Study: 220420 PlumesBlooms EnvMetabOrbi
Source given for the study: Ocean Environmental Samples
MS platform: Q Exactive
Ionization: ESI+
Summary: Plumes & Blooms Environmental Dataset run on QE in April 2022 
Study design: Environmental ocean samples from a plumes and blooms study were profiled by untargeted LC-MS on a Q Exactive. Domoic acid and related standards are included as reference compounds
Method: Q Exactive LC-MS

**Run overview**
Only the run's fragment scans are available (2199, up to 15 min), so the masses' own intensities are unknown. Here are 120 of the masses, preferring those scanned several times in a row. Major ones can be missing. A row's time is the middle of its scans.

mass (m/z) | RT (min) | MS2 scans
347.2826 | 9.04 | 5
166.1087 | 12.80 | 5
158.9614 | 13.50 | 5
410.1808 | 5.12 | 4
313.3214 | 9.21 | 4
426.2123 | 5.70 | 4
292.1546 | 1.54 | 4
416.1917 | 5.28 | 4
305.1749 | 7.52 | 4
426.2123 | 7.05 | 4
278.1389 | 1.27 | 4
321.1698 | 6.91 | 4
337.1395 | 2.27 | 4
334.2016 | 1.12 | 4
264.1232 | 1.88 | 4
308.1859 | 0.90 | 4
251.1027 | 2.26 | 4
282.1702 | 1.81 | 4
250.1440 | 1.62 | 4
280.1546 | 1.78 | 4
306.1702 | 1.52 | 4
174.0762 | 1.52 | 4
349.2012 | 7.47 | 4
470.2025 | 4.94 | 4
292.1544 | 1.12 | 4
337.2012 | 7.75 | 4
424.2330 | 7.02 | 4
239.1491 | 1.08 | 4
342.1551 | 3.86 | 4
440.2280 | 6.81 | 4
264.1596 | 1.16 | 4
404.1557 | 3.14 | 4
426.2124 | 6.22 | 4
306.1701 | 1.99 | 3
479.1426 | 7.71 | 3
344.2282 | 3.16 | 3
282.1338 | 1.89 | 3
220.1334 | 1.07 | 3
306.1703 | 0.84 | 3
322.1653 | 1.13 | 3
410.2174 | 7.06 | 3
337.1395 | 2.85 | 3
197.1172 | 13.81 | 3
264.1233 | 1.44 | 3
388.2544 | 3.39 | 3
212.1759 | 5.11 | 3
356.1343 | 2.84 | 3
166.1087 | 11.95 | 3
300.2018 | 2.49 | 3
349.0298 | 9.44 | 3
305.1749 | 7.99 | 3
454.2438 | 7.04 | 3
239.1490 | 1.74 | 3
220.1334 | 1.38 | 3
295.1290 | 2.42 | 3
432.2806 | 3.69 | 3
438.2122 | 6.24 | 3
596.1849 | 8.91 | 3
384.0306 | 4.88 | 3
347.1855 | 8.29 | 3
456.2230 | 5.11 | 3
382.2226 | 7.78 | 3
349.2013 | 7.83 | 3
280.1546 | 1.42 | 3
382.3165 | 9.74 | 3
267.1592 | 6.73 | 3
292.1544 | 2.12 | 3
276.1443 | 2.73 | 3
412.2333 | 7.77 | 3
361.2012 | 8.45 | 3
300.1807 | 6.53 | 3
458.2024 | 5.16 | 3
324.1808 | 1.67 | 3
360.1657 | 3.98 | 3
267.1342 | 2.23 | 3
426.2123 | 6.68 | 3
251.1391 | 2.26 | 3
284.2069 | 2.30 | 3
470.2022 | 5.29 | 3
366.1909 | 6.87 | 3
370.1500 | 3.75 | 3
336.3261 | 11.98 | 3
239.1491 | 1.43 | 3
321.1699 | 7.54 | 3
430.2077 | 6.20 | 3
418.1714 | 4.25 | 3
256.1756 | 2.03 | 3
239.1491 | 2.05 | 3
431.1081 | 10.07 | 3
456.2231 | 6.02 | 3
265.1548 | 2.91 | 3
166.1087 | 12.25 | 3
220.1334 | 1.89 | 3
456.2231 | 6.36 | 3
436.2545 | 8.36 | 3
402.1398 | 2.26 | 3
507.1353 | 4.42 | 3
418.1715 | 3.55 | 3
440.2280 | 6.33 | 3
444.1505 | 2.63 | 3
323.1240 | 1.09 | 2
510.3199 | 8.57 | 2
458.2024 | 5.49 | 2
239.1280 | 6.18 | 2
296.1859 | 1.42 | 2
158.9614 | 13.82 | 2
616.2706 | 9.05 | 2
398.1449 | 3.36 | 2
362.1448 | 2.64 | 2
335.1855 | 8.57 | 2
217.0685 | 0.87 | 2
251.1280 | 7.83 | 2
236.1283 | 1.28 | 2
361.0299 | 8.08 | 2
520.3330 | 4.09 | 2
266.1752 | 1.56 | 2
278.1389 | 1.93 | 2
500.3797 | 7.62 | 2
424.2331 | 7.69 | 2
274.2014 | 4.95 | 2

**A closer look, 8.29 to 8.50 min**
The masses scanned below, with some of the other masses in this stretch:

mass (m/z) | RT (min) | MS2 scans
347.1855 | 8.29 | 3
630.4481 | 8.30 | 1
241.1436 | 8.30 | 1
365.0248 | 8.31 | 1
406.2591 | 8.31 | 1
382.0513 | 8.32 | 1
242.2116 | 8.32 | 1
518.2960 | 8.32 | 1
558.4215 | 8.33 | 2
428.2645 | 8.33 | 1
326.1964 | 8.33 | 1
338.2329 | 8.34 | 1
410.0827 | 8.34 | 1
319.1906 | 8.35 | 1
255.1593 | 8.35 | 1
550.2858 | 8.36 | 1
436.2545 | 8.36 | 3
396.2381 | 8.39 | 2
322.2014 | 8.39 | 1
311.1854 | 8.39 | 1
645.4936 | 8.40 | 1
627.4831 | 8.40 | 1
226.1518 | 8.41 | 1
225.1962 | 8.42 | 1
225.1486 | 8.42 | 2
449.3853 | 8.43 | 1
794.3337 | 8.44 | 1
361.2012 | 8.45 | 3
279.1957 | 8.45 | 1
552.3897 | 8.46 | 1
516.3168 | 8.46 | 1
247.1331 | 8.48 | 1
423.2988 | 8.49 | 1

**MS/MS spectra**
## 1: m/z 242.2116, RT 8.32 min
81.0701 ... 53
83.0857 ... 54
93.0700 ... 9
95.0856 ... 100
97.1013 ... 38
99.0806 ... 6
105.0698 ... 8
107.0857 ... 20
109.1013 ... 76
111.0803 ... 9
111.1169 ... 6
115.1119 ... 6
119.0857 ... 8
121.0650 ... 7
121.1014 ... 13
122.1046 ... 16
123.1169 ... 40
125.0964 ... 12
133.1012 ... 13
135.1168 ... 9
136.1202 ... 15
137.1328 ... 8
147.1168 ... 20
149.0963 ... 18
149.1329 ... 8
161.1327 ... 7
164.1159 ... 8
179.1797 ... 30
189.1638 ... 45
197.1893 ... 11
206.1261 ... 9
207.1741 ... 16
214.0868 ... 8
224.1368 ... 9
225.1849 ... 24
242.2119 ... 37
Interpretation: Composition C14H28NO2+; not identified further. Estimated probability 1.00.
Peak assignments: m/z 242.2119 precursor; m/z 225.1849 C14H25O2+; m/z 207.1741 C14H23O+; m/z 197.1893 C13H25O+; m/z 189.1638 C14H21+; m/z 179.1797 C13H23+; m/z 161.1327 C12H17+; m/z 149.1329 C11H17+; m/z 147.1168 C11H15+; m/z 137.1328 C10H17+; m/z 133.1012 C10H13+; m/z 125.0964 C8H13O+; m/z 123.1169 C9H15+; m/z 121.1014 C9H13+; m/z 121.0650 C8H9O+; m/z 119.0857 C9H11+; m/z 115.1119 C7H15O+; m/z 111.1169 C8H15+; m/z 111.0803 C7H11O+; m/z 109.1013 C8H13+; m/z 107.0857 C8H11+; m/z 105.0698 C8H9+; m/z 99.0806 C6H11O+; m/z 97.1013 C7H13+; m/z 95.0856 C7H11+; m/z 93.0700 C7H9+; m/z 83.0857 C6H11+; m/z 81.0701 C6H9+

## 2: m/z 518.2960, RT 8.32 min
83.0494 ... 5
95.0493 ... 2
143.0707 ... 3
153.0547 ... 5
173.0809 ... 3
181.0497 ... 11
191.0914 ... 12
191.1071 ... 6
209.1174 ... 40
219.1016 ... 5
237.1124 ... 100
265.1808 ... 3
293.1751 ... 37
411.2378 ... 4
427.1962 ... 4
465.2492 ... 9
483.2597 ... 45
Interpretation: Likely formula C25H40O10 ([M+NH4]+, ion C25H44NO10+). Estimated probability 0.90.
Peak assignments: m/z 483.2597 C25H39O9+; m/z 465.2492 C25H37O8+; m/z 293.1751 C17H25O4+; m/z 237.1124 C13H17O4+; m/z 219.1016 C13H15O3+; m/z 209.1174 C12H17O3+; m/z 191.1071 C12H15O2+; m/z 191.0914 C8H15O5+; m/z 181.0497 C9H9O4+; m/z 153.0547 C8H9O3+; m/z 83.0494 C5H7O+

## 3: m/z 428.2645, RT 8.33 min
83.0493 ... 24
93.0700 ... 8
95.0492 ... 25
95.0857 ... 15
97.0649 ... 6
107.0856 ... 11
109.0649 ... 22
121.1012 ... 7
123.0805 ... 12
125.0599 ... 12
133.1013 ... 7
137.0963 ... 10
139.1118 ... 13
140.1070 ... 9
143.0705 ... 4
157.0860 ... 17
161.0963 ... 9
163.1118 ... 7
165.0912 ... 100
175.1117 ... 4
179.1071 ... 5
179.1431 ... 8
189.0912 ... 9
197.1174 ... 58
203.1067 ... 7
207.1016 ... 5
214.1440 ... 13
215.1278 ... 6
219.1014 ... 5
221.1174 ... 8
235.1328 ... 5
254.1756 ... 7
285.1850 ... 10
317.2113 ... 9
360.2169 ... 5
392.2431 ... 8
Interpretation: Composition C22H38NO7+; not identified further. Estimated probability 1.00.
Peak assignments: m/z 392.2431 C22H34NO5+; m/z 360.2169 C21H30NO4+; m/z 317.2113 C20H29O3+; m/z 285.1850 C19H25O2+; m/z 254.1756 C14H24NO3+; m/z 235.1328 C14H19O3+; m/z 221.1174 C13H17O3+; m/z 219.1014 C13H15O3+; m/z 215.1278 C11H19O4+; m/z 214.1440 C11H20NO3+; m/z 207.1016 C12H15O3+; m/z 203.1067 C13H15O2+; m/z 197.1174 C11H17O3+; m/z 189.0912 C12H13O2+; m/z 179.1431 C12H19O+; m/z 179.1071 C11H15O2+; m/z 175.1117 C12H15O+; m/z 165.0912 C10H13O2+; m/z 163.1118 C11H15O+; m/z 161.0963 C11H13O+; m/z 157.0860 C8H13O3+; m/z 143.0705 C7H11O3+; m/z 140.1070 C8H14NO+; m/z 139.1118 C9H15O+; m/z 137.0963 C9H13O+; m/z 133.1013 C10H13+; m/z 125.0599 C7H9O2+; m/z 123.0805 C8H11O+; m/z 121.1012 C9H13+; m/z 109.0649 C7H9O+; m/z 107.0856 C8H11+; m/z 97.0649 C6H9O+; m/z 95.0857 C7H11+; m/z 95.0492 C6H7O+; m/z 93.0700 C7H9+; m/z 83.0493 C5H7O+

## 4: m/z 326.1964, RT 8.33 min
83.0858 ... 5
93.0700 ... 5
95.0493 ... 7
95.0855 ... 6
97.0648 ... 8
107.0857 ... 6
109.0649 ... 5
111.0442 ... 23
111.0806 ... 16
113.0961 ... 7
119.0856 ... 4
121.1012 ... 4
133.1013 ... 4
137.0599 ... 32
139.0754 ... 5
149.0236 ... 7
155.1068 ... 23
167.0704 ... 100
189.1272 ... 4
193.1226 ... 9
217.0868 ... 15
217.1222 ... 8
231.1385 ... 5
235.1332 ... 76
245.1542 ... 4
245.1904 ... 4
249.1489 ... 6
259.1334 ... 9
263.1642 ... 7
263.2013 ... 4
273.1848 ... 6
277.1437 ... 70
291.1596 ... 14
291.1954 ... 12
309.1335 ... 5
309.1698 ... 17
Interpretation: Composition C17H28NO5+; not identified further. Estimated probability 0.99.
Peak assignments: m/z 309.1698 C17H25O5+; m/z 291.1596 C17H23O4+; m/z 277.1437 C16H21O4+; m/z 263.1642 C16H23O3+; m/z 259.1334 C16H19O3+; m/z 249.1489 C15H21O3+; m/z 245.1542 C16H21O2+; m/z 235.1332 C14H19O3+; m/z 231.1385 C15H19O2+; m/z 217.1222 C14H17O2+; m/z 193.1226 C12H17O2+; m/z 189.1272 C13H17O+; m/z 167.0704 C9H11O3+; m/z 155.1068 C9H15O2+; m/z 149.0236 C8H5O3+; m/z 139.0754 C8H11O2+; m/z 137.0599 C8H9O2+; m/z 133.1013 C10H13+; m/z 121.1012 C9H13+; m/z 119.0856 C9H11+; m/z 113.0961 C7H13O+; m/z 111.0806 C7H11O+; m/z 111.0442 C6H7O2+; m/z 109.0649 C7H9O+; m/z 107.0857 C8H11+; m/z 97.0648 C6H9O+; m/z 95.0855 C7H11+; m/z 95.0493 C6H7O+; m/z 93.0700 C7H9+; m/z 83.0858 C6H11+

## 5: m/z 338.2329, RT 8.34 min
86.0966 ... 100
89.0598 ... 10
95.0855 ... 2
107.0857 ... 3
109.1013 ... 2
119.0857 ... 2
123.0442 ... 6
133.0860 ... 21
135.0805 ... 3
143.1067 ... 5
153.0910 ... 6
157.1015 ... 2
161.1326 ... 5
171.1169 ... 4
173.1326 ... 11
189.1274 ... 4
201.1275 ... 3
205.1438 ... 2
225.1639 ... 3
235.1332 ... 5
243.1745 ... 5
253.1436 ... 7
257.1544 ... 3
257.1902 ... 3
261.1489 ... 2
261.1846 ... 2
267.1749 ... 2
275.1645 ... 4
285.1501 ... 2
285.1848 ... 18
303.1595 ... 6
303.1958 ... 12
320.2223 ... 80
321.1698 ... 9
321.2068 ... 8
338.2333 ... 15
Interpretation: Composition C19H32NO4+; not identified further. Estimated probability 0.99.
Peak assignments: m/z 338.2333 precursor; m/z 321.2068 C19H29O4+; m/z 320.2223 C19H30NO3+; m/z 303.1958 C19H27O3+; m/z 285.1848 C19H25O2+; m/z 275.1645 C17H23O3+; m/z 253.1436 C14H21O4+; m/z 243.1745 C17H23O+; m/z 235.1332 C14H19O3+; m/z 173.1326 C13H17+; m/z 161.1326 C12H17+; m/z 153.0910 C9H13O2+; m/z 143.1067 C8H15O2+; m/z 123.0442 C7H7O2+; m/z 86.0966 C5H12N+

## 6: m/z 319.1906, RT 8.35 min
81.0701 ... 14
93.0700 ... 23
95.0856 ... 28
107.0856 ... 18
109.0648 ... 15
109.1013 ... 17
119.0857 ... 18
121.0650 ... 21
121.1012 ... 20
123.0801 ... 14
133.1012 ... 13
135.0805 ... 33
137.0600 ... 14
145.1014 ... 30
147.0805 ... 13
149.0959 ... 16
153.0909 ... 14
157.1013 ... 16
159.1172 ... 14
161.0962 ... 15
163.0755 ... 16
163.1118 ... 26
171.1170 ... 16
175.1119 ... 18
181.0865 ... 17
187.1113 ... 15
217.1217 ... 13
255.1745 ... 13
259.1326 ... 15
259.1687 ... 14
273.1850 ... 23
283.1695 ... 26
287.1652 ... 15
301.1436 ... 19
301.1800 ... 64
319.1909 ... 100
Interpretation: Composition C19H27O4+; not identified further. Estimated probability 1.00.
Peak assignments: m/z 319.1909 precursor; m/z 301.1800 C19H25O3+; m/z 287.1652 C18H23O3+; m/z 283.1695 C19H23O2+; m/z 273.1850 C18H25O2+; m/z 259.1687 C17H23O2+; m/z 259.1326 C16H19O3+; m/z 255.1745 C18H23O+; m/z 217.1217 C14H17O2+; m/z 187.1113 C13H15O+; m/z 181.0865 C10H13O3+; m/z 175.1119 C12H15O+; m/z 171.1170 C13H15+; m/z 163.1118 C11H15O+; m/z 163.0755 C10H11O2+; m/z 161.0962 C11H13O+; m/z 159.1172 C12H15+; m/z 157.1013 C12H13+; m/z 153.0909 C9H13O2+; m/z 149.0959 C10H13O+; m/z 147.0805 C10H11O+; m/z 145.1014 C11H13+; m/z 137.0600 C8H9O2+; m/z 135.0805 C9H11O+; m/z 133.1012 C10H13+; m/z 123.0801 C8H11O+; m/z 121.1012 C9H13+; m/z 121.0650 C8H9O+; m/z 119.0857 C9H11+; m/z 109.1013 C8H13+; m/z 109.0648 C7H9O+; m/z 107.0856 C8H11+; m/z 95.0856 C7H11+; m/z 93.0700 C7H9+; m/z 81.0701 C6H9+

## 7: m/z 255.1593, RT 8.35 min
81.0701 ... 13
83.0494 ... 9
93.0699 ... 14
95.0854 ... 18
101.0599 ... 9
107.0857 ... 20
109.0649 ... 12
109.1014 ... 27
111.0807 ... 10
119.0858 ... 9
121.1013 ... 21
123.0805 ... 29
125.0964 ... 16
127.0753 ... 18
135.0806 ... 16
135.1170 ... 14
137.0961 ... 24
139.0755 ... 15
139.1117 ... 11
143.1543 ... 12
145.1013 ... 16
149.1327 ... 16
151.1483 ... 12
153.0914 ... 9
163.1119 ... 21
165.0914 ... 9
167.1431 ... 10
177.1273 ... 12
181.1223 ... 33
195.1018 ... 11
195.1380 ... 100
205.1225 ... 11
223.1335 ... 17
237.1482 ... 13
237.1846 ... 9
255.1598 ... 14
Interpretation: Likely formula C14H22O4 ([M+H]+, ion C14H23O4+). Estimated probability 0.83.
Peak assignments: m/z 255.1598 precursor; m/z 237.1482 C14H21O3+; m/z 223.1335 C13H19O3+; m/z 205.1225 C13H17O2+; m/z 195.1380 C12H19O2+; m/z 195.1018 C11H15O3+; m/z 181.1223 C11H17O2+; m/z 177.1273 C12H17O+; m/z 167.1431 C11H19O+; m/z 165.0914 C10H13O2+; m/z 163.1119 C11H15O+; m/z 153.0914 C9H13O2+; m/z 151.1483 C11H19+; m/z 149.1327 C11H17+; m/z 145.1013 C11H13+; m/z 139.1117 C9H15O+; m/z 139.0755 C8H11O2+; m/z 137.0961 C9H13O+; m/z 135.1170 C10H15+; m/z 135.0806 C9H11O+; m/z 127.0753 C7H11O2+; m/z 125.0964 C8H13O+; m/z 123.0805 C8H11O+; m/z 121.1013 C9H13+; m/z 119.0858 C9H11+; m/z 111.0807 C7H11O+; m/z 109.1014 C8H13+; m/z 109.0649 C7H9O+; m/z 107.0857 C8H11+; m/z 101.0599 C5H9O2+; m/z 95.0854 C7H11+; m/z 93.0699 C7H9+; m/z 83.0494 C5H7O+; m/z 81.0701 C6H9+

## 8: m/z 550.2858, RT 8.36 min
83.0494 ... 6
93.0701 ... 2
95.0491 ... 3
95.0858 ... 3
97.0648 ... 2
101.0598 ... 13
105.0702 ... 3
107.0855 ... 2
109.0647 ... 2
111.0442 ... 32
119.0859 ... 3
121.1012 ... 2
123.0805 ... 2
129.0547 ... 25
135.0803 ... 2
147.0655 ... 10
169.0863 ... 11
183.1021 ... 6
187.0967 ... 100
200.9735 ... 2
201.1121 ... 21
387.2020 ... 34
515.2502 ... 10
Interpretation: Likely formula C25H40O12 ([M+NH4]+, ion C25H44NO12+). Estimated probability 0.95. Likely class: Carboxylic acids and derivatives.
Peak assignments: m/z 515.2502 C25H39O11+; m/z 387.2020 C19H31O8+; m/z 201.1121 C10H17O4+; m/z 187.0967 C9H15O4+; m/z 183.1021 C10H15O3+; m/z 169.0863 C9H13O3+; m/z 147.0655 C6H11O4+; m/z 129.0547 C6H9O3+; m/z 111.0442 C6H7O2+; m/z 101.0598 C5H9O2+; m/z 83.0494 C5H7O+

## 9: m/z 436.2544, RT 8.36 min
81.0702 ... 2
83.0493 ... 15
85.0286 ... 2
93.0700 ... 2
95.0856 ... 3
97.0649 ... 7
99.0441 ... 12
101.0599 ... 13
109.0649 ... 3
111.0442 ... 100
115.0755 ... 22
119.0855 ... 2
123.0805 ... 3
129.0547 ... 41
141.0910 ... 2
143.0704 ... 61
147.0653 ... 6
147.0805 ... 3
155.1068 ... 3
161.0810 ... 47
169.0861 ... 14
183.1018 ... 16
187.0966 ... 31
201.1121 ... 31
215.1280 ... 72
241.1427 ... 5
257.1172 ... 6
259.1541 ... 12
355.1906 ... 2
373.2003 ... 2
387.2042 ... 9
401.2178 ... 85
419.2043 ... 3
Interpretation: Likely formula C20H34O9 ([M+NH4]+, ion C20H38NO9+). Estimated probability 1.00.
Peak assignments: m/z 401.2178 C20H33O8+; m/z 259.1541 C13H23O5+; m/z 241.1427 C13H21O4+; m/z 215.1280 C11H19O4+; m/z 201.1121 C10H17O4+; m/z 187.0966 C9H15O4+; m/z 183.1018 C10H15O3+; m/z 169.0861 C9H13O3+; m/z 161.0810 C7H13O4+; m/z 147.0653 C6H11O4+; m/z 143.0704 C7H11O3+; m/z 129.0547 C6H9O3+; m/z 115.0755 C6H11O2+; m/z 111.0442 C6H7O2+; m/z 101.0599 C5H9O2+; m/z 99.0441 C5H7O2+; m/z 97.0649 C6H9O+; m/z 83.0493 C5H7O+

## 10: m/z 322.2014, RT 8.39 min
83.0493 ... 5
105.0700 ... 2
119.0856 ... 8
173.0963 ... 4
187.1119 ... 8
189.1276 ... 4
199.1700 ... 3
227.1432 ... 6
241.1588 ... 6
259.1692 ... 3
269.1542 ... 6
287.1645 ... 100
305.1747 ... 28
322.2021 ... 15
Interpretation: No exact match. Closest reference: Psilostachyin B, C=C1C(=O)OC2C1CCC(C)=C1CCC(=O)OC12C ([M+NH4]+ 280.1543), shifted by +42.0470 (+C3H6). So [M+NH4]+ of C18H24O4. The link is tentative.
Peak assignments: m/z 322.2021 precursor; m/z 305.1747 C18H25O4+; m/z 287.1645 C18H23O3+; m/z 269.1542 C18H21O2+; m/z 259.1692 C17H23O2+; m/z 241.1588 C17H21O+; m/z 227.1432 C16H19O+; m/z 189.1276 C13H17O+; m/z 187.1119 C13H15O+; m/z 119.0856 C9H11+; m/z 105.0700 C8H9+

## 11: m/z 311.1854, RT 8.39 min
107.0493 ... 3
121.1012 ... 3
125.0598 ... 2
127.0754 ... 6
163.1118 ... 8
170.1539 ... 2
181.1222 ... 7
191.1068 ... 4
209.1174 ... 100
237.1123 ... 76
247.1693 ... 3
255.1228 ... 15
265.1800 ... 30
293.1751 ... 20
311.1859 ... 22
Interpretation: Composition C17H27O5+; not identified further. Estimated probability 0.94.
Peak assignments: m/z 311.1859 precursor; m/z 293.1751 C17H25O4+; m/z 265.1800 C16H25O3+; m/z 255.1228 C13H19O5+; m/z 237.1123 C13H17O4+; m/z 209.1174 C12H17O3+; m/z 191.1068 C12H15O2+; m/z 181.1222 C11H17O2+; m/z 163.1118 C11H15O+; m/z 127.0754 C7H11O2+

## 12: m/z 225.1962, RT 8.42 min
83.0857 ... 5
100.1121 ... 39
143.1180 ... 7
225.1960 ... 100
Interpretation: Dicyclohexylurea, O=C(NC1CCCCC1)NC1CCCCC1; C13H24N2O, [M+H]+. No standard was run. Estimated probability 0.98.
Peak assignments: m/z 225.1960 precursor; m/z 143.1180 C7H15N2O+; m/z 100.1121 C6H14N+; m/z 83.0857 C6H11+
Structure candidates for C13H24N2O [M+H]+, most likely first: Dicyclohexylurea, O=C(NC1CCCCC1)NC1CCCCC1 0.98; other 0.02

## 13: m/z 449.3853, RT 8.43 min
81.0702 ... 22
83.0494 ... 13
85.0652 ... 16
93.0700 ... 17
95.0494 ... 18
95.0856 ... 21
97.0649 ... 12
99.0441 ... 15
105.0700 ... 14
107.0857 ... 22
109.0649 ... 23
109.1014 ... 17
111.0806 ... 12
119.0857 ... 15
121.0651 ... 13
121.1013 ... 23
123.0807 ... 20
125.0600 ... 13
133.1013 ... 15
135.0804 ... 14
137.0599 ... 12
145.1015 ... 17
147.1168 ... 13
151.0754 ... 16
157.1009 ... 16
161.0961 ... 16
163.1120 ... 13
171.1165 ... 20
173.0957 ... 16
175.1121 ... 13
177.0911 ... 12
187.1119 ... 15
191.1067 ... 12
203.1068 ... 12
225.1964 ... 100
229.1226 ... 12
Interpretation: Elutes with scan 12, and the two masses fit one molecule, C13H24N2O, as [M+H]+ there and [2M+H]+ here. So this ion is probably C26H49N4O2+.
Peak assignments: m/z 229.1226 C15H17O2+; m/z 225.1964 C13H25N2O+; m/z 203.1068 C13H15O2+; m/z 191.1067 C12H15O2+; m/z 187.1119 C13H15O+; m/z 177.0911 C11H13O2+; m/z 175.1121 C12H15O+; m/z 173.0957 C12H13O+; m/z 171.1165 C13H15+; m/z 163.1120 C11H15O+; m/z 161.0961 C11H13O+; m/z 157.1009 C12H13+; m/z 151.0754 C9H11O2+; m/z 147.1168 C11H15+; m/z 145.1015 C11H13+; m/z 137.0599 C8H9O2+; m/z 135.0804 C9H11O+; m/z 133.1013 C10H13+; m/z 125.0600 C7H9O2+; m/z 123.0807 C8H11O+; m/z 121.1013 C9H13+; m/z 121.0651 C8H9O+; m/z 119.0857 C9H11+; m/z 111.0806 C7H11O+; m/z 109.1014 C8H13+; m/z 109.0649 C7H9O+; m/z 107.0857 C8H11+; m/z 105.0700 C8H9+; m/z 99.0441 C5H7O2+; m/z 97.0649 C6H9O+; m/z 95.0856 C7H11+; m/z 95.0494 C6H7O+; m/z 93.0700 C7H9+; m/z 85.0652 C5H9O+; m/z 83.0494 C5H7O+; m/z 81.0702 C6H9+

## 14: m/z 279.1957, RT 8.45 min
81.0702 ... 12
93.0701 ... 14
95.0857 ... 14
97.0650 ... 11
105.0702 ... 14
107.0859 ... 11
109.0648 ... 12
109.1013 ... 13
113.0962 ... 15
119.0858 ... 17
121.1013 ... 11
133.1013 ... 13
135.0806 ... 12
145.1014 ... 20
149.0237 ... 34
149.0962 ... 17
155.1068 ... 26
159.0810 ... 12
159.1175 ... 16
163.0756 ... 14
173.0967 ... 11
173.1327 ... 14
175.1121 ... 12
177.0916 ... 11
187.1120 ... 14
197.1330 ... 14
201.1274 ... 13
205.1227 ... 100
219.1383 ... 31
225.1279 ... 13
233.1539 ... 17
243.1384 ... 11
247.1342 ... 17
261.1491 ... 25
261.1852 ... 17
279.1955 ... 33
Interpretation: Composition C17H27O3+; not identified further. Estimated probability 1.00.
Peak assignments: m/z 279.1955 precursor; m/z 261.1852 C17H25O2+; m/z 233.1539 C15H21O2+; m/z 219.1383 C14H19O2+; m/z 205.1227 C13H17O2+; m/z 201.1274 C14H17O+; m/z 197.1330 C15H17+; m/z 177.0916 C11H13O2+; m/z 175.1121 C12H15O+; m/z 173.1327 C13H17+; m/z 163.0756 C10H11O2+; m/z 159.1175 C12H15+; m/z 155.1068 C9H15O2+; m/z 149.0962 C10H13O+; m/z 145.1014 C11H13+; m/z 135.0806 C9H11O+; m/z 133.1013 C10H13+; m/z 121.1013 C9H13+; m/z 119.0858 C9H11+; m/z 113.0962 C7H13O+; m/z 109.1013 C8H13+; m/z 109.0648 C7H9O+; m/z 107.0859 C8H11+; m/z 105.0702 C8H9+; m/z 97.0650 C6H9O+; m/z 95.0857 C7H11+; m/z 93.0701 C7H9+; m/z 81.0702 C6H9+

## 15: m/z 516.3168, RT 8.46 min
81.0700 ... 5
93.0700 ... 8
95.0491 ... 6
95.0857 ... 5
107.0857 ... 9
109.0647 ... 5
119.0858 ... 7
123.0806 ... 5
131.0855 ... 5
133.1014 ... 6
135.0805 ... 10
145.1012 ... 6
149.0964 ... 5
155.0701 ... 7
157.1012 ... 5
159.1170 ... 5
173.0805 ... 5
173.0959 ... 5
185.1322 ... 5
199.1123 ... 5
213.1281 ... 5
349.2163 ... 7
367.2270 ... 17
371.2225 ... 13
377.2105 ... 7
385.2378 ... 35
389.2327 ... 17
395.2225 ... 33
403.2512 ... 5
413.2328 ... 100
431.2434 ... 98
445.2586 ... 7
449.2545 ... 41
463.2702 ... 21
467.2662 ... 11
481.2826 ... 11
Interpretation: Likely formula C26H42O9 ([M+NH4]+, ion C26H46NO9+). Estimated probability 0.99.
Peak assignments: m/z 463.2702 C26H39O7+; m/z 449.2545 C25H37O7+; m/z 445.2586 C26H37O6+; m/z 431.2434 C25H35O6+; m/z 413.2328 C25H33O5+; m/z 389.2327 C23H33O5+; m/z 385.2378 C24H33O4+; m/z 371.2225 C23H31O4+; m/z 367.2270 C24H31O3+; m/z 213.1281 C15H17O+; m/z 199.1123 C14H15O+; m/z 185.1322 C14H17+; m/z 173.0959 C12H13O+; m/z 173.0805 C8H13O4+; m/z 159.1170 C12H15+; m/z 157.1012 C12H13+; m/z 155.0701 C8H11O3+; m/z 149.0964 C10H13O+; m/z 145.1012 C11H13+; m/z 135.0805 C9H11O+; m/z 133.1014 C10H13+; m/z 131.0855 C10H11+; m/z 123.0806 C8H11O+; m/z 119.0858 C9H11+; m/z 109.0647 C7H9O+; m/z 107.0857 C8H11+; m/z 95.0857 C7H11+; m/z 95.0491 C6H7O+; m/z 93.0700 C7H9+; m/z 81.0700 C6H9+

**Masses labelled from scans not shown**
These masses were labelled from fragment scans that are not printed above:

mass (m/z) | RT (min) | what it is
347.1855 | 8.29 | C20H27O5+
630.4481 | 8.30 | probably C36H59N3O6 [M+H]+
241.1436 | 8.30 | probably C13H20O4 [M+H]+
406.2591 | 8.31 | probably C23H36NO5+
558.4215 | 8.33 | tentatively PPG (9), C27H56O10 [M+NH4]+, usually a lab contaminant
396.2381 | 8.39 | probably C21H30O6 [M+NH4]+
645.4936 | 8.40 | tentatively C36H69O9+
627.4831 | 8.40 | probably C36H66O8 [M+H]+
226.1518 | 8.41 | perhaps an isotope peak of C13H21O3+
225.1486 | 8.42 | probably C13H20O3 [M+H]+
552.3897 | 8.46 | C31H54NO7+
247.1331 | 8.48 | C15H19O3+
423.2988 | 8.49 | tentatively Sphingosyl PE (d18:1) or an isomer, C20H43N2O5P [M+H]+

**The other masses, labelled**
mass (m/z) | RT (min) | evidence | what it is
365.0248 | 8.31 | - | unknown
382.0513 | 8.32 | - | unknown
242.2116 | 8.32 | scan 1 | C14H28NO2+
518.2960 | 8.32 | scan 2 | probably C25H40O10 [M+NH4]+
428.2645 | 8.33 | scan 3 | C22H38NO7+
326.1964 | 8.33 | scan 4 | C17H28NO5+
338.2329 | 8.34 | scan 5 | C19H32NO4+
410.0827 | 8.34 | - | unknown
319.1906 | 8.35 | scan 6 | C19H27O4+
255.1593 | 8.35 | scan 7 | probably C14H22O4 [M+H]+
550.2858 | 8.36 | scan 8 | probably C25H40O12 [M+NH4]+
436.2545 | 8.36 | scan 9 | probably C20H34O9 [M+NH4]+
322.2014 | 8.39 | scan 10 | probably C18H24O4 [M+NH4]+
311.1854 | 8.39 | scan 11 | C17H27O5+
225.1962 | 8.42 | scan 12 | Dicyclohexylurea, C13H24N2O [M+H]+, usually a lab contaminant
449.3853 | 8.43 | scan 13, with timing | probably [2M+H]+ of the molecule that gives 225.1962 (Dicyclohexylurea), usually a lab contaminant
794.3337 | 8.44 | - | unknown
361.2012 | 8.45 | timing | probably [M+H-H2O]+ of the molecule that gives 396.2381 (C21H30O6)
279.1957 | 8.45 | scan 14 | C17H27O3+
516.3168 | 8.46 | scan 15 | probably C26H42O9 [M+NH4]+

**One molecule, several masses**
- At 8.39 min, 2 masses probably come from one molecule, C21H30O6: 396.2381 [M+NH4]+ and 361.2012 [M+H-H2O]+.
- At 8.42 min, 2 masses probably come from one molecule, Dicyclohexylurea (C13H24N2O), usually a lab contaminant: 225.1962 [M+H]+ and 449.3853 [2M+H]+.